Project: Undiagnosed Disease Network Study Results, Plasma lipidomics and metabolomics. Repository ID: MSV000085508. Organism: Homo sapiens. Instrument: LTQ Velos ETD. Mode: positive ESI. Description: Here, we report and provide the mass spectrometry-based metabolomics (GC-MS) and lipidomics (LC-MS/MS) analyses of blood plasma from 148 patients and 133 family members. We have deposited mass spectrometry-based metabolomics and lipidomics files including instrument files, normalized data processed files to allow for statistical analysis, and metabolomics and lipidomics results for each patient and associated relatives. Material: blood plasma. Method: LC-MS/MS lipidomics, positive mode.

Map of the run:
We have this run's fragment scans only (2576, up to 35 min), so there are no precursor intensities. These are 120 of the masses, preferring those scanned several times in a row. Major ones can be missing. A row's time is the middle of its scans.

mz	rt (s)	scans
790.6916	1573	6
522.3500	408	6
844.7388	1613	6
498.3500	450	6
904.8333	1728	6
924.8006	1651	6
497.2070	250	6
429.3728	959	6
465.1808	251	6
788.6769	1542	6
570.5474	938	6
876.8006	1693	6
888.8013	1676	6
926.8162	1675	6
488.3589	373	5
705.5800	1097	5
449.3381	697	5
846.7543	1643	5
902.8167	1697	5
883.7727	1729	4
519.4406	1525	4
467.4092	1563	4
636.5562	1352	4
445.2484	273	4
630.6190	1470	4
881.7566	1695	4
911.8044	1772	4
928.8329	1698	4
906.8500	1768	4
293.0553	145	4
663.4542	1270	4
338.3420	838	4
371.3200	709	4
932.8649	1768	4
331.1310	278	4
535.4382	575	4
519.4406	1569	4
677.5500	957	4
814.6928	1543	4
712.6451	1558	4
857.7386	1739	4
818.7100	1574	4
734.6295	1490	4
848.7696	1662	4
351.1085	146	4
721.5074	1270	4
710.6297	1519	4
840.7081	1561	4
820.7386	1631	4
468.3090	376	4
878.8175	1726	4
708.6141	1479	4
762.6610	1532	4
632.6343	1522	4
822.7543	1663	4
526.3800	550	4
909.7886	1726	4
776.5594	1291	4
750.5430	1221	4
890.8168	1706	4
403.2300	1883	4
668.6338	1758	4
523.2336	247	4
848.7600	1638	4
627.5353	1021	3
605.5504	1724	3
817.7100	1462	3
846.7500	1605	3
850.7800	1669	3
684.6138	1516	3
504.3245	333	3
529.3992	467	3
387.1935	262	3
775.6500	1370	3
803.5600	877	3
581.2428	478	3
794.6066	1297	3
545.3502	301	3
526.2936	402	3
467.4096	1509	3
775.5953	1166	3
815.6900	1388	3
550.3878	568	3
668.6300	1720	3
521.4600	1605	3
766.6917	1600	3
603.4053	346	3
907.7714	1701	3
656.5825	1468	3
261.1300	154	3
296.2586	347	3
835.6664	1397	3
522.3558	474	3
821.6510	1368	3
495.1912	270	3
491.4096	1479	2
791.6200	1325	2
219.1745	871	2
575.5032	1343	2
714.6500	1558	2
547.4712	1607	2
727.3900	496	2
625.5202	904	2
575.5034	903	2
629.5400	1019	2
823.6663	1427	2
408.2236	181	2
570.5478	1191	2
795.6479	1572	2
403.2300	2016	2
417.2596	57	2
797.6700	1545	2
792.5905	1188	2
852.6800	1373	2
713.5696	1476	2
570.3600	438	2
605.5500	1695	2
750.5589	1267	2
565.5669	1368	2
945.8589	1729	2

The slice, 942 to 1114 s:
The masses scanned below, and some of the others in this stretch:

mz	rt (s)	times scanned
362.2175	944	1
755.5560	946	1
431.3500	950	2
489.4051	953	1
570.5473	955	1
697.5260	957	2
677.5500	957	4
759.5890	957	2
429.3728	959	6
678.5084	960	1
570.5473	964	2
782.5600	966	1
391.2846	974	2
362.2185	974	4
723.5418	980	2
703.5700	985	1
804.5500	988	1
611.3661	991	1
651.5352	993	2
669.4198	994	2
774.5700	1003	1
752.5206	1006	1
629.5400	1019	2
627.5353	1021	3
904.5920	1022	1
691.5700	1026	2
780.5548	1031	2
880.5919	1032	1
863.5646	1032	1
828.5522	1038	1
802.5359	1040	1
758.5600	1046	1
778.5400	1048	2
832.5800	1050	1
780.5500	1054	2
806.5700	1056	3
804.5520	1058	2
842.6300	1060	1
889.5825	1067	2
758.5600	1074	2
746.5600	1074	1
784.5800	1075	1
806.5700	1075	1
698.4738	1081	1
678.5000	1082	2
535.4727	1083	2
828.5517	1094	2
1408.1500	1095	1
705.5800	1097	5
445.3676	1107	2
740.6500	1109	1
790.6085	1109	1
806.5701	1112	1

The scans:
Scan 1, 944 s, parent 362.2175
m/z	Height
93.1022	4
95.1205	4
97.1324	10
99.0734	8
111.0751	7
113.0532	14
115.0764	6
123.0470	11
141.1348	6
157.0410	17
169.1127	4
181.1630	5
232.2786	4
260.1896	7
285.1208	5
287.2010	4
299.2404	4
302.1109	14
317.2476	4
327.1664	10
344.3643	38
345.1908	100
Ion C17H32NO7+, likely [M+NH4]+ of C17H28O7; structure open. A better scan would help confirm this.
Peak assignments:
115.0764: C6H11O2+
345.1908: C17H29O7+ loss of NH3

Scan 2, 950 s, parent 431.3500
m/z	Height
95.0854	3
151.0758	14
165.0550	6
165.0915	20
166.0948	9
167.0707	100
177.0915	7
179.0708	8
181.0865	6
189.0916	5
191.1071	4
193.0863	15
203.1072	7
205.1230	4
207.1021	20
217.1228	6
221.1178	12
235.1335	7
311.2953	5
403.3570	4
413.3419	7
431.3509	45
Ion C28H47O3+, likely [M+H]+ of C28H46O3; structure open.
Peak assignments:
151.0758: C9H11O2+
165.0550: C9H9O3+
165.0915: C10H13O2+
167.0707: C9H11O3+
177.0915: C11H13O2+
179.0708: C10H11O3+
181.0865: C10H13O3+
189.0916: C12H13O2+
193.0863: C11H13O3+
203.1072: C13H15O2+
207.1021: C12H15O3+
217.1228: C14H17O2+
221.1178: C13H17O3+
235.1335: C14H19O3+
311.2953: C20H39O2+
403.3570: C27H47O2+ loss of CO
413.3419: C28H45O2+ loss of H2O
431.3509: C28H47O3+ (precursor)
Possible structures for C28H46O3 [M+H]+ (probability):
0.25 CC(=CCC1=C(O)C(C)=C(C)C(=O)C1=O)CCCC(C)CCCC(C)CCCC(C)C
0.19 CC1=C(C)C2=C(CCC(C)(CCCC(C)CCCC(C)CCCC(C)C)O2)C(=O)C1=O
0.03 2-hexadecyl-2,7,8-trimethyl-3,4-dihydrochromene-5,6-dione, CCCCCCCCCCCCCCCCC1(C)CCC2=C(O1)C(C)=C(C)C(=O)C2=O
0.53 not listed

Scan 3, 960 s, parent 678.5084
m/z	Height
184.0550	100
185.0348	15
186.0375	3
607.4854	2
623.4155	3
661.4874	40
Tentative composition C36H73NO8P+. A better scan would help confirm this. Some main peaks are unassigned, so the spectrum may be mixed.

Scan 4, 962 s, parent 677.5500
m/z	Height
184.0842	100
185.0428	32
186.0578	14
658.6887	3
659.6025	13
Tentative composition C37H76N2O6P+. The selected precursor is its M+2 isotope peak.

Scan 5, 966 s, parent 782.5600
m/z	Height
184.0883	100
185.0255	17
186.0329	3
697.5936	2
Tentative composition C44H79NO8P+. The selected precursor is its M+2 isotope peak.

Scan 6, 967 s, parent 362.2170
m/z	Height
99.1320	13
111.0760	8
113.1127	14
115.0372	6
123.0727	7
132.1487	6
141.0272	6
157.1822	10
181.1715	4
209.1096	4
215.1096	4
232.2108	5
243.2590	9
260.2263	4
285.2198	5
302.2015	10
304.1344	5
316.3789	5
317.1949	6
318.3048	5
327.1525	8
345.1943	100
Ion formula C17H32NO7+; adduct and structure open. A better scan would help confirm this.

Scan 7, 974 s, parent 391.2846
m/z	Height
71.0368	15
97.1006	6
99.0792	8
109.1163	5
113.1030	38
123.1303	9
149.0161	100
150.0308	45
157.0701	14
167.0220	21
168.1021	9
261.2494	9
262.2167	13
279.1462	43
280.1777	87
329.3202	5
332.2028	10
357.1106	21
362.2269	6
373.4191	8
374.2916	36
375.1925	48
Tentative composition C24H39O4+. A better scan would help confirm this. Some main peaks are unassigned, so the spectrum may be mixed.

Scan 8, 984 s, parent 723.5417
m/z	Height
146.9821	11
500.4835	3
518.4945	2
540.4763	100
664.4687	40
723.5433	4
A weak lead: SM 34:2;O2, C39H77N2O6P, [M+Na]+.
Peak assignments:
146.9821: C2H5NaO4P+
664.4687: C36H68NNaO6P+ loss of C3H9N
723.5433: C39H77N2NaO6P+ (precursor)

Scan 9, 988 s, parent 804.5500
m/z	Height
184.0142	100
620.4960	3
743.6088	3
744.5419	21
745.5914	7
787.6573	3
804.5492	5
Tentative composition C46H79NO8P+. A better scan would help confirm this.

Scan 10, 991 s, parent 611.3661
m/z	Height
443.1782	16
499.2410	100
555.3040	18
Tentative composition C40H52O3P+. Class: Benzene and substituted derivatives.
Peak assignments:
443.1782: C28H28O3P+
499.2410: C32H36O3P+
555.3040: C36H44O3P+ loss of C4H8
Possible structures for C40H51O3P [M+H]+ (probability):
0.10 CC(C)(C)c1ccc(OP(Oc2ccc(-c3ccccc3)cc2)Oc2ccc(C(C)(C)C)cc2C(C)(C)C)c(C(C)(C)C)c1 (in silico)
0.90 not listed

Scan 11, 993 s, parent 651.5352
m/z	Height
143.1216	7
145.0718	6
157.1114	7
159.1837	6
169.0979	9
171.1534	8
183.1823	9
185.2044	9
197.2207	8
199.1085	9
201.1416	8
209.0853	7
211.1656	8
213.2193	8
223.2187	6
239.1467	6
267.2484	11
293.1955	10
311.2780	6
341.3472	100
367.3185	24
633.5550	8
Ion formula C43H71O4+; adduct and structure open. A better scan would help confirm this.

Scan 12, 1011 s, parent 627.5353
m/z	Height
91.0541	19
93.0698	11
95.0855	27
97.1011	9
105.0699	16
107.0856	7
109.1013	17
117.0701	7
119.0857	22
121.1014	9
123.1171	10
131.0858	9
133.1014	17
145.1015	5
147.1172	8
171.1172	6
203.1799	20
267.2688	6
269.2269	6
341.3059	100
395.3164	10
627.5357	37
Tentative composition C41H71O4+.
Peak assignments:
91.0541: C7H7+
93.0698: C7H9+
95.0855: C7H11+
97.1011: C7H13+
105.0699: C8H9+
107.0856: C8H11+
109.1013: C8H13+
117.0701: C9H9+
119.0857: C9H11+
121.1014: C9H13+
123.1171: C9H15+
131.0858: C10H11+
133.1014: C10H13+
145.1015: C11H13+
147.1172: C11H15+
171.1172: C13H15+
203.1799: C15H23+
267.2688: C18H35O+
269.2269: C20H29+
341.3059: C21H41O3+
395.3164: C24H43O4+
627.5357: C41H71O4+ (precursor)

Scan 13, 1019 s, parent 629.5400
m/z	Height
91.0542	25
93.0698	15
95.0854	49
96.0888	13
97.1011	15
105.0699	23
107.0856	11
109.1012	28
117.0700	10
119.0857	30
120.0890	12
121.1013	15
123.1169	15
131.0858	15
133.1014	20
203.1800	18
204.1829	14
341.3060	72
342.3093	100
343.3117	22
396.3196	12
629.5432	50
Small ions: 133.1014 C10H13+, 131.0858 C10H11+, 123.1169 C9H15+, 121.1013 C9H13+, 119.0857 C9H11+, 117.0700 C9H9+, 109.1012 C8H13+, 107.0856 C8H11+, 105.0699 C8H9+, 97.1011 C7H13+, 95.0854 C7H11+, 93.0698 C7H9+, 91.0542 C7H7+. Commonly read as 91.0542 (benzyl or tropylium), though other structures fit.

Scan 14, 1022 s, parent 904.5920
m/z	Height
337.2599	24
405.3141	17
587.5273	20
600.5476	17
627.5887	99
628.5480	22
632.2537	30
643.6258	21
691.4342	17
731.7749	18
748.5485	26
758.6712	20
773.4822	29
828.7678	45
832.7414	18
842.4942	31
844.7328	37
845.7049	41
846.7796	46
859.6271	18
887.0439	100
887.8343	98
Tentative composition C47H87NO13P+.

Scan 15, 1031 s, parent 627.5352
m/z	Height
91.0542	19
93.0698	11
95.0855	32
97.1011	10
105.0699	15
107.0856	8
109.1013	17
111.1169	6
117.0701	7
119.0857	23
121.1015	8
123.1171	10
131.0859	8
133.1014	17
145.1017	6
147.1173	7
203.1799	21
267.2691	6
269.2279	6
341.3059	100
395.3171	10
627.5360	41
Tentative composition C41H71O4+.
Peak assignments:
91.0542: C7H7+
93.0698: C7H9+
95.0855: C7H11+
97.1011: C7H13+
105.0699: C8H9+
107.0856: C8H11+
109.1013: C8H13+
111.1169: C8H15+
117.0701: C9H9+
119.0857: C9H11+
121.1015: C9H13+
123.1171: C9H15+
131.0859: C10H11+
133.1014: C10H13+
145.1017: C11H13+
147.1173: C11H15+
203.1799: C15H23+
267.2691: C18H35O+
269.2279: C20H29+
341.3059: C21H41O3+
395.3171: C24H43O4+
627.5360: C41H71O4+ (precursor)

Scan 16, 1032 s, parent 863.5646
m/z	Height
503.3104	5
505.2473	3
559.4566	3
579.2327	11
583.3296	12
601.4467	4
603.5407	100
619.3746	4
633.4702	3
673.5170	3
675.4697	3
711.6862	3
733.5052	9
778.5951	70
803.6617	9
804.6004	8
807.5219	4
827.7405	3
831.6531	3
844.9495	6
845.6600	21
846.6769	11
Tentative composition C45H84O13P+. A better scan would help confirm this.

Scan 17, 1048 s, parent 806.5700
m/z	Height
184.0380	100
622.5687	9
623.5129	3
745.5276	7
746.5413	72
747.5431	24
Ion C46H81NO8P+, likely [M+H]+ of C46H80NO8P; structure open. A better scan would help confirm this.
Peak assignments:
184.0380: C4H11NO5P+

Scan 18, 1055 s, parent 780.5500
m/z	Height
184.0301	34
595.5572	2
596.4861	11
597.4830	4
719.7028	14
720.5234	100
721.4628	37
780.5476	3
Tentative composition C44H79NO8P+. A better scan would help confirm this. Some main peaks are unassigned, so the spectrum may be mixed.

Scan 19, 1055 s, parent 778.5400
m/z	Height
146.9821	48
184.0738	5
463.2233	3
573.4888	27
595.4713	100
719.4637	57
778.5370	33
Tentative composition C42H78NNaO8P+. Class: Glycerophospholipids.
Peak assignments:
146.9821: C2H5NaO4P+
719.4637: C39H69NaO8P+ loss of C3H9N
778.5370: C42H78NNaO8P+ (precursor)

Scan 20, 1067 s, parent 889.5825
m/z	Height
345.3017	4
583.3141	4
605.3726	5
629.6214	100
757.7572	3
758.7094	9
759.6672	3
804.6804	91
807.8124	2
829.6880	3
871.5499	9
A weak lead: PI 38:3, C47H85O13P, [M+H]+. A better scan would help confirm this.
Peak assignments:
345.3017: C20H41O4+
629.6214: C43H81O2+

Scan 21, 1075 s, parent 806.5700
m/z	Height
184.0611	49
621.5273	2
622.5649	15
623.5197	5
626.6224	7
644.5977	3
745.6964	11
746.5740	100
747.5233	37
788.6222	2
Tentative composition C46H81NO8P+.

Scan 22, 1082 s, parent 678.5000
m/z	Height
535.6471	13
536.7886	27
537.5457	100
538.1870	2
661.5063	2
Likely inorganic or metal-containing ion. A better scan would help confirm this.

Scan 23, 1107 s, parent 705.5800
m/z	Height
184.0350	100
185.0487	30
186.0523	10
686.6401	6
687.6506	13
Tentative composition C40H82O7P+. A better scan would help confirm this.

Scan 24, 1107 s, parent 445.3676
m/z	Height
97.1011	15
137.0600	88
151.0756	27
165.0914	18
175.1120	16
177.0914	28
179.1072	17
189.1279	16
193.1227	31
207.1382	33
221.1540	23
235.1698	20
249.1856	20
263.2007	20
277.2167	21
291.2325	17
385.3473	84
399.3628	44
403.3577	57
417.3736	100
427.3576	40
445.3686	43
Ion formula C29H49O3+; adduct and structure open.
Peak assignments:
97.1011: C7H13+
137.0600: C8H9O2+
151.0756: C9H11O2+
165.0914: C10H13O2+
175.1120: C12H15O+
177.0914: C11H13O2+
179.1072: C11H15O2+
189.1279: C13H17O+
193.1227: C12H17O2+
207.1382: C13H19O2+
221.1540: C14H21O2+
235.1698: C15H23O2+
249.1856: C16H25O2+
263.2007: C17H27O2+
277.2167: C18H29O2+
291.2325: C19H31O2+
385.3473: C27H45O+ loss of C2H4O2
399.3628: C28H47O+ loss of CH2O2
403.3577: C27H47O2+ loss of C2H2O
417.3736: C28H49O2+ loss of CO
427.3576: C29H47O2+ loss of H2O
445.3686: C29H49O3+ (precursor)

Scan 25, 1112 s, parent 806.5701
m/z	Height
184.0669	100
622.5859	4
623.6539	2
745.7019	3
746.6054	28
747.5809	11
Tentative composition C46H81NO8P+. A better scan would help confirm this. Some main peaks are unassigned, so the spectrum may be mixed.

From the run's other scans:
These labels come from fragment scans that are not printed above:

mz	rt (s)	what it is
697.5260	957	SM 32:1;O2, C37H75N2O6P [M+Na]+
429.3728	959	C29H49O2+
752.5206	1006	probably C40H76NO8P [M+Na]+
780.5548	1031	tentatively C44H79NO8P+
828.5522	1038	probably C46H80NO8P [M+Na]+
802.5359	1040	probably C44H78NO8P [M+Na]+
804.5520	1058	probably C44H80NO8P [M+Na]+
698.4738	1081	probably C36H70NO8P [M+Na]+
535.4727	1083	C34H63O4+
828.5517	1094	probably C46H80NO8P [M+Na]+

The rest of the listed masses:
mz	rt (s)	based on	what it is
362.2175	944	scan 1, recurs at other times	probably C17H28O7 [M+NH4]+ (perhaps background, or a peak's tail)
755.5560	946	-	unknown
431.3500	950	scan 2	probably C28H46O3 [M+H]+
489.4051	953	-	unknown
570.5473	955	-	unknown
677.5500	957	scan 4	perhaps an isotope peak of C37H76N2O6P+
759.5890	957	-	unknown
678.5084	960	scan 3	tentatively C36H73NO8P+ (the spectrum may be mixed)
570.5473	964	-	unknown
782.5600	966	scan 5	perhaps an isotope peak of C44H79NO8P+
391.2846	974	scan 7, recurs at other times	tentatively C24H39O4+ (the spectrum may be mixed) (perhaps background, or a peak's tail)
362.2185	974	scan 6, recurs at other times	probably C17H32NO7+ (perhaps background, or a peak's tail)
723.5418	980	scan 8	tentatively SM 34:2;O2, C39H77N2O6P [M+Na]+
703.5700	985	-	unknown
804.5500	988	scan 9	tentatively C46H79NO8P+
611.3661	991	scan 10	tentatively C40H52O3P+
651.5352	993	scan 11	probably C43H71O4+
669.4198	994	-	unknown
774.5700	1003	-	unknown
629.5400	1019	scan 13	unknown
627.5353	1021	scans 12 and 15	tentatively C41H71O4+
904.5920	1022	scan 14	tentatively C47H87NO13P+
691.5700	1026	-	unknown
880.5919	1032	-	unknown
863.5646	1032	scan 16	tentatively C45H84O13P+
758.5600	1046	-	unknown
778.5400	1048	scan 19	tentatively C42H78NNaO8P+
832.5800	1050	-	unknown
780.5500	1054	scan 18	tentatively C44H79NO8P+ (the spectrum may be mixed)
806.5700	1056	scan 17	probably C46H80NO8P [M+H]+
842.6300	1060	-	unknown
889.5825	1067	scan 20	tentatively PI 38:3, C47H85O13P [M+H]+
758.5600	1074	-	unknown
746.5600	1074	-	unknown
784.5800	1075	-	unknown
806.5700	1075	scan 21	tentatively C46H81NO8P+
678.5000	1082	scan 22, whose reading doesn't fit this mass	unknown
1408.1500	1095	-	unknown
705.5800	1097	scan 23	tentatively C40H82O7P+
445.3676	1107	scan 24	C29H49O3+
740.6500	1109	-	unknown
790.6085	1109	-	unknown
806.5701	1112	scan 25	tentatively C46H81NO8P+ (the spectrum may be mixed)